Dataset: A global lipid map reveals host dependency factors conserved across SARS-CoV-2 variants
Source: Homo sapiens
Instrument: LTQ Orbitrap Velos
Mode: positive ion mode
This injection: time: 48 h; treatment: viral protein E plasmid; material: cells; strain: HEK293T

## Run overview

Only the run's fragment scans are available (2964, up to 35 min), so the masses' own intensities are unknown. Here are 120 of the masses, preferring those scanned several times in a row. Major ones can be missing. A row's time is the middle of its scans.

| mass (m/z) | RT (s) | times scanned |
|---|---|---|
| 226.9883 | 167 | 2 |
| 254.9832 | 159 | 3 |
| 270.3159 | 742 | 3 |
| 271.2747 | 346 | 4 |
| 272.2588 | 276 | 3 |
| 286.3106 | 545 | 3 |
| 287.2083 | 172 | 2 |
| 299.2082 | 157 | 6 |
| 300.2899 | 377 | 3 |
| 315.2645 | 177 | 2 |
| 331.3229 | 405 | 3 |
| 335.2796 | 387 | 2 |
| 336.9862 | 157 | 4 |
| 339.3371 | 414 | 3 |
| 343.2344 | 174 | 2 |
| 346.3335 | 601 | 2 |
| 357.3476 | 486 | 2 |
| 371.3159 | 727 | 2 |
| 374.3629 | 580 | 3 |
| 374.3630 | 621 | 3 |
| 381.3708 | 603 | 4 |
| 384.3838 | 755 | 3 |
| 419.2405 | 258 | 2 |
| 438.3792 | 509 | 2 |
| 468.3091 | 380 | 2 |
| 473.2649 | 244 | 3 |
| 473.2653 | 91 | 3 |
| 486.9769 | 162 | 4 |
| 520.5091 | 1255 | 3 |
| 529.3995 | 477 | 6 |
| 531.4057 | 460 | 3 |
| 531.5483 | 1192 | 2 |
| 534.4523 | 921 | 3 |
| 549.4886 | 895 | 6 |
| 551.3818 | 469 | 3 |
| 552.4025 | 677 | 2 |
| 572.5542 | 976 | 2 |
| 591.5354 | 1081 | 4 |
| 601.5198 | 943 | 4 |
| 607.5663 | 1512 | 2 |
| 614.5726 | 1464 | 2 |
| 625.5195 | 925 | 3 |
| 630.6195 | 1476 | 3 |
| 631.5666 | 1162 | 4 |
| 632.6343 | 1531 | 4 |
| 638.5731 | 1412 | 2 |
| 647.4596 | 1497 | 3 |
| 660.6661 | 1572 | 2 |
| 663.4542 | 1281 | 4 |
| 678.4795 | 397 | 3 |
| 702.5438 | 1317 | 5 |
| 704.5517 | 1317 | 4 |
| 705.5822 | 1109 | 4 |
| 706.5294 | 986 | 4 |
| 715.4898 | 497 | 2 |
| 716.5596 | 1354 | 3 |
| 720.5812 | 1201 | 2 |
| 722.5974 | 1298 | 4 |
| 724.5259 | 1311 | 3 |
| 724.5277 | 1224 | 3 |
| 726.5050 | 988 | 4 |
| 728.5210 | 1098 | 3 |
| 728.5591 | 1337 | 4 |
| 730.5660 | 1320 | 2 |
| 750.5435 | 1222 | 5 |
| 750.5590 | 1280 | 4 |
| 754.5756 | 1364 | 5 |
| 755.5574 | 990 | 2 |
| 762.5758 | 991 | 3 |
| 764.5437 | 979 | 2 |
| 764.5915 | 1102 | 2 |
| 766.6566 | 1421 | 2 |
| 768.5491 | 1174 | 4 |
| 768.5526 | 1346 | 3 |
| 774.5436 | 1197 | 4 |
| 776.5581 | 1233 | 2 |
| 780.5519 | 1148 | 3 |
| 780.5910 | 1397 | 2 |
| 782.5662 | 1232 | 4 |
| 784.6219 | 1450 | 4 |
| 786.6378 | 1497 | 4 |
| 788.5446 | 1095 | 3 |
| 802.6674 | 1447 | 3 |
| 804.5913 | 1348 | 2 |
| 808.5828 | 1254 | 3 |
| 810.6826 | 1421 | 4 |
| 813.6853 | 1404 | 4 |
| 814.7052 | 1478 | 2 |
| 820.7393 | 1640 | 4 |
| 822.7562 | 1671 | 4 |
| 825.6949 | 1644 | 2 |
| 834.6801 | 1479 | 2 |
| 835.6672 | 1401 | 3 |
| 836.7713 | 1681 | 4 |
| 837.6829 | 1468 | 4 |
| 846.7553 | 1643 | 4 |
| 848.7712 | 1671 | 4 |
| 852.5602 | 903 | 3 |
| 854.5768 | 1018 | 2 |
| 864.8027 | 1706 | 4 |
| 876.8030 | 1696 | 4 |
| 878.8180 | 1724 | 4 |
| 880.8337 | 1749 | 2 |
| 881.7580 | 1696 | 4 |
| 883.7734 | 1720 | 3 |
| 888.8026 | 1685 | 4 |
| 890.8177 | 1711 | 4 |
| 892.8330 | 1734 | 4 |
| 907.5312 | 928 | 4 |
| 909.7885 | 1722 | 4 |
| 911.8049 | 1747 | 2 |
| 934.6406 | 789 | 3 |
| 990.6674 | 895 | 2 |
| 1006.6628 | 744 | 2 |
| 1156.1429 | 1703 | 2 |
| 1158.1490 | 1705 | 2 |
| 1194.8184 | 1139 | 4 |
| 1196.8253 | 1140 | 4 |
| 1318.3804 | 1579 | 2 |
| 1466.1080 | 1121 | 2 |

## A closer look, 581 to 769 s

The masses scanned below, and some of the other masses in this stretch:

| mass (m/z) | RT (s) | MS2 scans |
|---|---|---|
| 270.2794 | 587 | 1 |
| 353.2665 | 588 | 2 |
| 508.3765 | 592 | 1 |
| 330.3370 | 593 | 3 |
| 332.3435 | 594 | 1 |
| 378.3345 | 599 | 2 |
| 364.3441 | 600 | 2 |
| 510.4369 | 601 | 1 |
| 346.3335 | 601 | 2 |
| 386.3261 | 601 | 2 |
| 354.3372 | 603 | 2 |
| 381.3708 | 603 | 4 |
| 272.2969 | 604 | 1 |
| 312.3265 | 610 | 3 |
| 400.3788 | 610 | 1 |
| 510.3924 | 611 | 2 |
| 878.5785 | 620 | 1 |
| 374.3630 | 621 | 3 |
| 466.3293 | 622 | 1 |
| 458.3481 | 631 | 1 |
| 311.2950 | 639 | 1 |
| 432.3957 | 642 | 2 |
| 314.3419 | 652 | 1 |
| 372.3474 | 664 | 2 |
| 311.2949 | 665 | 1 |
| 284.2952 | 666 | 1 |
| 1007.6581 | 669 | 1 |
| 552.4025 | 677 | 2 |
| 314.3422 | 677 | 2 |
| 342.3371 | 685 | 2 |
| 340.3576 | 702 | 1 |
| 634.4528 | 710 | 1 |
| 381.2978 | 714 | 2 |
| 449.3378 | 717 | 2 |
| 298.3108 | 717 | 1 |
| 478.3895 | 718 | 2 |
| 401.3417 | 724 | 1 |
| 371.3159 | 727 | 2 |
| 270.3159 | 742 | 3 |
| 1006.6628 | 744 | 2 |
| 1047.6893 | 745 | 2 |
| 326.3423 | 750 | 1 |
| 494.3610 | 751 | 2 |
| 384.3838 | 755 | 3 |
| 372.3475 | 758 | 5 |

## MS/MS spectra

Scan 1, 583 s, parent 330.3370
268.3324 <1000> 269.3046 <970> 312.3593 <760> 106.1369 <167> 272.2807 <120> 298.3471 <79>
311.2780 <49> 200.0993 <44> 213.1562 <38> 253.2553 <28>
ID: Ion formula probably C20H44NO2+. This scan alone may not settle the call. Some main peaks are unassigned, so the spectrum may be mixed.

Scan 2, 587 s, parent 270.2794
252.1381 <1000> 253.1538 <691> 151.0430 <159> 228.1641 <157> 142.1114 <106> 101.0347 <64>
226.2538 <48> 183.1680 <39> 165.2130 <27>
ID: Ion formula probably C17H36NO+. Some main peaks are unassigned, so the spectrum may be mixed.

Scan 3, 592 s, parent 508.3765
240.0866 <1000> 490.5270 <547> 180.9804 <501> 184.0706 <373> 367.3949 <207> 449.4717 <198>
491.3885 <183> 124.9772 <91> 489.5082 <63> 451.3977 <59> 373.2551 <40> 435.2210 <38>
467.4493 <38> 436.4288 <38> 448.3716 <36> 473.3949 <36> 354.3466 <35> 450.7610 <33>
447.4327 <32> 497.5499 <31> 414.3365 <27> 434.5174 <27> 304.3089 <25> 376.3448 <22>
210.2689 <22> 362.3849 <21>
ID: Ion formula probably C26H55NO6P+. Some main peaks are unassigned, so the spectrum may be mixed.

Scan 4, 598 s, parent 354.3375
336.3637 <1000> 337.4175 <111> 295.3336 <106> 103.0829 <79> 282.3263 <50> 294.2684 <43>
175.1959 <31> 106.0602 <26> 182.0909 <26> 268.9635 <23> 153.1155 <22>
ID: Ion formula probably C22H44NO2+. This scan alone may not settle the call. Some main peaks are unassigned, so the spectrum may be mixed.

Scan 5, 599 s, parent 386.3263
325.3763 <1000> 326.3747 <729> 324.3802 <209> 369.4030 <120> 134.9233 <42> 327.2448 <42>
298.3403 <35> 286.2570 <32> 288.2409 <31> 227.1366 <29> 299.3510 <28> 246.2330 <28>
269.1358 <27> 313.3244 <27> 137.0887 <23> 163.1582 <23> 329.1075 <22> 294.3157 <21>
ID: Ion formula probably C22H44NO4+. Some main peaks are unassigned, so the spectrum may be mixed.

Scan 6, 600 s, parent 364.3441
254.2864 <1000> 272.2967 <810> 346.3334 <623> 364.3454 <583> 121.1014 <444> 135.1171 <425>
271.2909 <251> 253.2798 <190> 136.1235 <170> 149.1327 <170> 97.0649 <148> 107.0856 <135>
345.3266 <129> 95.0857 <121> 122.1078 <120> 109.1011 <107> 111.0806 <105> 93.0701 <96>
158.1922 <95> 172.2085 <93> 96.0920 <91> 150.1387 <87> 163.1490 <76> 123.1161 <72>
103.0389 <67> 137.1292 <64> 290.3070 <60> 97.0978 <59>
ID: Losses from the precursor: H2O to 346.3334. Small ions: 149.1327 C11H17+, 135.1171 C10H15+, 121.1014 C9H13+, 111.0806 C7H11O+, 109.1011 C8H13+, 107.0856 C8H11+, 103.0389 C4H7O3+, 97.0649 C6H9O+, 95.0857 C7H11+, 93.0701 C7H9+. Formula: undetermined. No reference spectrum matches.

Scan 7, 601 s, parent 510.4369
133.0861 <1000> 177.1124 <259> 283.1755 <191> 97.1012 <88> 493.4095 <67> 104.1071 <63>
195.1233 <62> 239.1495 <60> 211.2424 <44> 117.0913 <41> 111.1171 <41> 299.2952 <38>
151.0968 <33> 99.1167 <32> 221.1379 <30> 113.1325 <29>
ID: Tentatively CCCCCCCCCCCCCCCOCCOCCOCCOCCOCCOCCO or a related isomer (C27H56O7, [M+NH4]+). Estimated probability 0.53. Class: Organooxygen compounds.
Possible structures for C27H56O7 [M+NH4]+ (probability):
- CCCCCCCCCCCCCCCOCCOCCOCCOCCOCCOCCO (0.27)
- none of these (0.73)
Peaks:
- 97.1012 C7H13+
- 111.1171 C8H15+
- 117.0913 C6H13O2+
- 195.1233 C8H19O5+
- 211.2424 C15H31+
- 239.1495 C10H23O6+
- 283.1755 C12H27O7+
- 493.4095 C27H57O7+ (NH3 lost)

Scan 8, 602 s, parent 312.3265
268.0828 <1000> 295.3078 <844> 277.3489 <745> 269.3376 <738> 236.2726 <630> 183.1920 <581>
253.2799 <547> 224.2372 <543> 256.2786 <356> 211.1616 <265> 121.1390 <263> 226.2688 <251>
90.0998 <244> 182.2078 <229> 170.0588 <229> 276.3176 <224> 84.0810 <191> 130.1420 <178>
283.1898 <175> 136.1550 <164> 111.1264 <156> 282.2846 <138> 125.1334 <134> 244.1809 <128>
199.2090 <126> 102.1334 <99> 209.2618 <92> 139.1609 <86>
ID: Ion formula probably C20H42NO+. Some main peaks are unassigned, so the spectrum may be mixed.

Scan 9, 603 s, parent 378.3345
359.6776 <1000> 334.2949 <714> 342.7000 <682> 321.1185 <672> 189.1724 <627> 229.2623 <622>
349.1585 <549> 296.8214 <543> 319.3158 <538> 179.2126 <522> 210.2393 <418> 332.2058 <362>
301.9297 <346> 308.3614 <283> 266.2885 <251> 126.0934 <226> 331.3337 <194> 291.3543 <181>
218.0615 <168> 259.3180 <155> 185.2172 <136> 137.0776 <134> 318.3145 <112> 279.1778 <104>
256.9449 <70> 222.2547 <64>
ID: Ion formula probably C22H45NNaO2+. Another ion of the same compound would help confirm this. Some main peaks are unassigned, so the spectrum may be mixed.

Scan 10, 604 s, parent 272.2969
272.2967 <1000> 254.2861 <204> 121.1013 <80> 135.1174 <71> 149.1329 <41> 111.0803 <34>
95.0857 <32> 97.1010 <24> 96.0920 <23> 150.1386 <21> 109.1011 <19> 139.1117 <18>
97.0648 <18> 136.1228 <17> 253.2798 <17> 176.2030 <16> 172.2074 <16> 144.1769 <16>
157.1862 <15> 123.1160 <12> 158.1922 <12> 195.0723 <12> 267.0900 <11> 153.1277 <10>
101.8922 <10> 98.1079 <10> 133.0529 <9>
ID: Losses from the precursor: H2O to 254.2861. Formula: undetermined. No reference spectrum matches.

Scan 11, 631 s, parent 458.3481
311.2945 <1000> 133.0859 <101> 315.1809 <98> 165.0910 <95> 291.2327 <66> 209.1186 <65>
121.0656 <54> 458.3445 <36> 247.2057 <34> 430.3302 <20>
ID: Ion formula probably C25H48NO6+. Estimated probability 0.62.
Possible structures for C25H44O6 [M+NH4]+ (probability):
- CCCCCCCCCc1ccc(OCCOCCOCCOCCOCCO)cc1 (0.13)
- none of these (0.87)
Peaks:
- 121.0656 C8H9O+
- 165.0910 C10H13O2+
- 311.2945 C20H39O2+
- 315.1809 C16H27O6+
- 458.3445 C25H48NO6+ precursor

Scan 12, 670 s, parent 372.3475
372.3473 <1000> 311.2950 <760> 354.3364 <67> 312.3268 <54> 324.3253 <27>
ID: Composition C22H46NO3+; not identified further. Estimated probability 1.00.
Peaks:
- 311.2950 C20H39O2+ (C2H7NO lost)
- 312.3268 C20H42NO+ (C2H4O2 lost)
- 354.3364 C22H44NO2+ (H2O lost)
- 372.3473 C22H46NO3+ precursor

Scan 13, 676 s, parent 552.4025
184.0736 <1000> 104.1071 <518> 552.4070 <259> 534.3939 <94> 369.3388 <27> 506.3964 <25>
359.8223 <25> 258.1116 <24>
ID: Fragments are those of a lysophosphatidylcholine. Mass fits LPC 20:0, C28H58NO7P, as [M+H]+.
Peaks:
- 104.1071 C5H14NO+
- 184.0736 C5H15NO4P+
- 534.3939 C28H57NO6P+ (H2O lost)
- 552.4070 C28H59NO7P+ precursor

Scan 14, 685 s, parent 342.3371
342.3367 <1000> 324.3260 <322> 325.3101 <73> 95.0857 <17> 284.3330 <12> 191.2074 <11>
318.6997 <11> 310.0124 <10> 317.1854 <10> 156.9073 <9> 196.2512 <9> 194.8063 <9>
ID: Ion C21H44NO2+, likely [M+H]+ of C21H43NO2; structure open. Estimated probability 0.97.
Peaks:
- 95.0857 C7H11+
- 324.3260 C21H42NO+ (H2O lost)
- 325.3101 C21H41O2+ (NH3 lost)
- 342.3367 C21H44NO2+ precursor

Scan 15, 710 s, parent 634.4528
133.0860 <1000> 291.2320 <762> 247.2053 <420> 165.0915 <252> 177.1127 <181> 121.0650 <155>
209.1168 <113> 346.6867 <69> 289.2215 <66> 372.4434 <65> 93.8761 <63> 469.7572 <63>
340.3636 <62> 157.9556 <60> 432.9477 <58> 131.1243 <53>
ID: Nonoxynol-9, CCCCCCCCCc1ccc(OCCOCCOCCOCCOCCOCCOCCOCCOCCO)cc1 or a close isomer (C33H60O10, [M+NH4]+). Estimated probability 0.97.
Possible structures for C33H60O10 [M+NH4]+ (probability):
- Nonoxynol-9, CCCCCCCCCc1ccc(OCCOCCOCCOCCOCCOCCOCCOCCOCCO)cc1 (0.32)
- CCC(C)CC(C)(CC)c1ccc(OCCOCCOCCOCCOCCOCCOCCOCCOCCO)cc1 (0.06)
- CCC(C)CCC(CC)c1ccc(OCCOCCOCCOCCOCCOCCOCCOCCOCCO)cc1 (0.05)
- CCCCCCC(C)(C)c1ccc(OCCOCCOCCOCCOCCOCCOCCOCCOCCO)cc1 (0.04)
- none of these (0.53)
Peaks:
- 121.0650 C8H9O+
- 133.0860 C6H13O3+
- 165.0915 C10H13O2+
- 177.1127 C8H17O4+
- 209.1168 C12H17O3+
- 247.2053 C17H27O+
- 291.2320 C19H31O2+

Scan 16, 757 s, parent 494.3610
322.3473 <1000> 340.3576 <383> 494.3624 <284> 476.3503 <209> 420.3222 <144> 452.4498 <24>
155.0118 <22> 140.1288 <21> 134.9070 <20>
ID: Lipid LPE O-20:1 (C25H52NO6P, [M+H]+); chains and positions are not fixed. Estimated probability 0.91.
Peaks:
- 322.3473 C22H44N+
- 340.3576 C22H46NO+
- 476.3503 C25H51NO5P+ (H2O lost)
- 494.3624 C25H53NO6P+ precursor

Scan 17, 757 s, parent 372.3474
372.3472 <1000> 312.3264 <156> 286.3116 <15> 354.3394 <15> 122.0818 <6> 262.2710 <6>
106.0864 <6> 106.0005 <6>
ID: Composition C22H46NO3+; not identified further. Estimated probability 1.00.
Possible structures for C22H45NO3 [M+H]+ (probability):
- N,N-bis(2-hydroxyethyl)octadec-9-en-1-amine oxide, CCCCCCCCC=CCCCCCCCC[N+]([O-])(CCO)CCO (0.24)
- none of these (0.76)
Peaks:
- 286.3116 C18H40NO+ (C4H6O2 lost)
- 312.3264 C20H42NO+ (C2H4O2 lost)
- 372.3472 C22H46NO3+ precursor

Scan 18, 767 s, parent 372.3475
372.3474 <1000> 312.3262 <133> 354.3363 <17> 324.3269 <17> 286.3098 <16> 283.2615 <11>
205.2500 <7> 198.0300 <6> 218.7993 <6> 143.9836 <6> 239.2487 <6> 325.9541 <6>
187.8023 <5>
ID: Composition C22H46NO3+; not identified further. Estimated probability 1.00.
Possible structures for C22H45NO3 [M+H]+ (probability):
- N,N-bis(2-hydroxyethyl)octadec-9-en-1-amine oxide, CCCCCCCCC=CCCCCCCCC[N+]([O-])(CCO)CCO (0.24)
- none of these (0.76)
Peaks:
- 286.3098 C18H40NO+ (C4H6O2 lost)
- 312.3262 C20H42NO+ (C2H4O2 lost)
- 324.3269 C21H42NO+ (CH4O2 lost)
- 354.3363 C22H44NO2+ (H2O lost)
- 372.3474 C22H46NO3+ precursor

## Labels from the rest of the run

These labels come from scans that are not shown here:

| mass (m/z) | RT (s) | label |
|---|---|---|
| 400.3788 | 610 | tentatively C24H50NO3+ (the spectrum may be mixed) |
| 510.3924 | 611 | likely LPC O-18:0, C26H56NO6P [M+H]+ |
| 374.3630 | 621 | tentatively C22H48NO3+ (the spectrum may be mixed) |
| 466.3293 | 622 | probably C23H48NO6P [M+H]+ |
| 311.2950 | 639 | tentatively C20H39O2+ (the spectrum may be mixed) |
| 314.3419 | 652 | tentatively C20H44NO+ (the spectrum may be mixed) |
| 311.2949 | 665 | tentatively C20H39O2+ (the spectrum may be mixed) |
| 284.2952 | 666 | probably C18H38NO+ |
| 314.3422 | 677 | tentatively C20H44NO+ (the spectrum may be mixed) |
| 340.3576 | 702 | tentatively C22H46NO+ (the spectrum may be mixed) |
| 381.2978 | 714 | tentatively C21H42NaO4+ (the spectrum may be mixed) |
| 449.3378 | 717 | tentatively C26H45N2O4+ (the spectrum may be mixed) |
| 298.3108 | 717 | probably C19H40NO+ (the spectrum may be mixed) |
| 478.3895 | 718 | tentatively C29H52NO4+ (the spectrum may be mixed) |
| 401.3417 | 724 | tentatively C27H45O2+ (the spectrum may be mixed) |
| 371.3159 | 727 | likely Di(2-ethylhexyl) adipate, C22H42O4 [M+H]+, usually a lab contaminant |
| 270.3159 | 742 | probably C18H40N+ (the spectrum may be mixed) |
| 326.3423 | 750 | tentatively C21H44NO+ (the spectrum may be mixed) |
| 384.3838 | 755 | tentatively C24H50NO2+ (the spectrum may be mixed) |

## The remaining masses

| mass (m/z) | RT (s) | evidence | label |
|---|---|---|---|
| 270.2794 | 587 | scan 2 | tentatively C17H36NO+ (the spectrum may be mixed) |
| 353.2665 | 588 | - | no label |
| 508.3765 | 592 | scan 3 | tentatively C26H55NO6P+ (the spectrum may be mixed) |
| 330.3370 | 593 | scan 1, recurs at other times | tentatively C20H44NO2+ (the spectrum may be mixed) (perhaps background, or a peak's tail) |
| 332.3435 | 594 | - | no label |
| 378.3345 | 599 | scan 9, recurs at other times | tentatively C22H45NNaO2+ (the spectrum may be mixed) (perhaps background, or a peak's tail) |
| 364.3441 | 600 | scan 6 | no label |
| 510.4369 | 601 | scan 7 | tentatively CCCCCCCCCCCCCCCOCCOCCOCCOCCOCCOCCO or an isomer, C27H56O7 [M+NH4]+, usually a lab contaminant |
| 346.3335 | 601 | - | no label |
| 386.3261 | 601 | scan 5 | tentatively C22H44NO4+ (the spectrum may be mixed) |
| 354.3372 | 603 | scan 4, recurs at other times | tentatively C22H44NO2+ (the spectrum may be mixed) (perhaps background, or a peak's tail) |
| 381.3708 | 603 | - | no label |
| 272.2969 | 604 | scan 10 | no label |
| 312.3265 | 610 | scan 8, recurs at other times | tentatively C20H42NO+ (the spectrum may be mixed) (perhaps background, or a peak's tail) |
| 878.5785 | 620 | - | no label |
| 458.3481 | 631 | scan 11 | tentatively C25H48NO6+ |
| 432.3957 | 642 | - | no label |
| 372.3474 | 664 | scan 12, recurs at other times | C22H46NO3+ (perhaps background, or a peak's tail) |
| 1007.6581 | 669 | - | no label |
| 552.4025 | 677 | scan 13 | LPC 20:0, C28H58NO7P [M+H]+ |
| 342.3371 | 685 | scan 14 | probably C21H43NO2 [M+H]+ |
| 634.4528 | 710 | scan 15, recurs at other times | Nonoxynol-9 or an isomer, C33H60O10 [M+NH4]+, usually a lab contaminant (perhaps background, or a peak's tail) |
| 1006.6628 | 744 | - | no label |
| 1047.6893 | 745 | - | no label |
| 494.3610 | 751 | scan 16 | LPE O-20:1, C25H52NO6P [M+H]+ |
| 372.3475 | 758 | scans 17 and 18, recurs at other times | C22H46NO3+ (perhaps background, or a peak's tail) |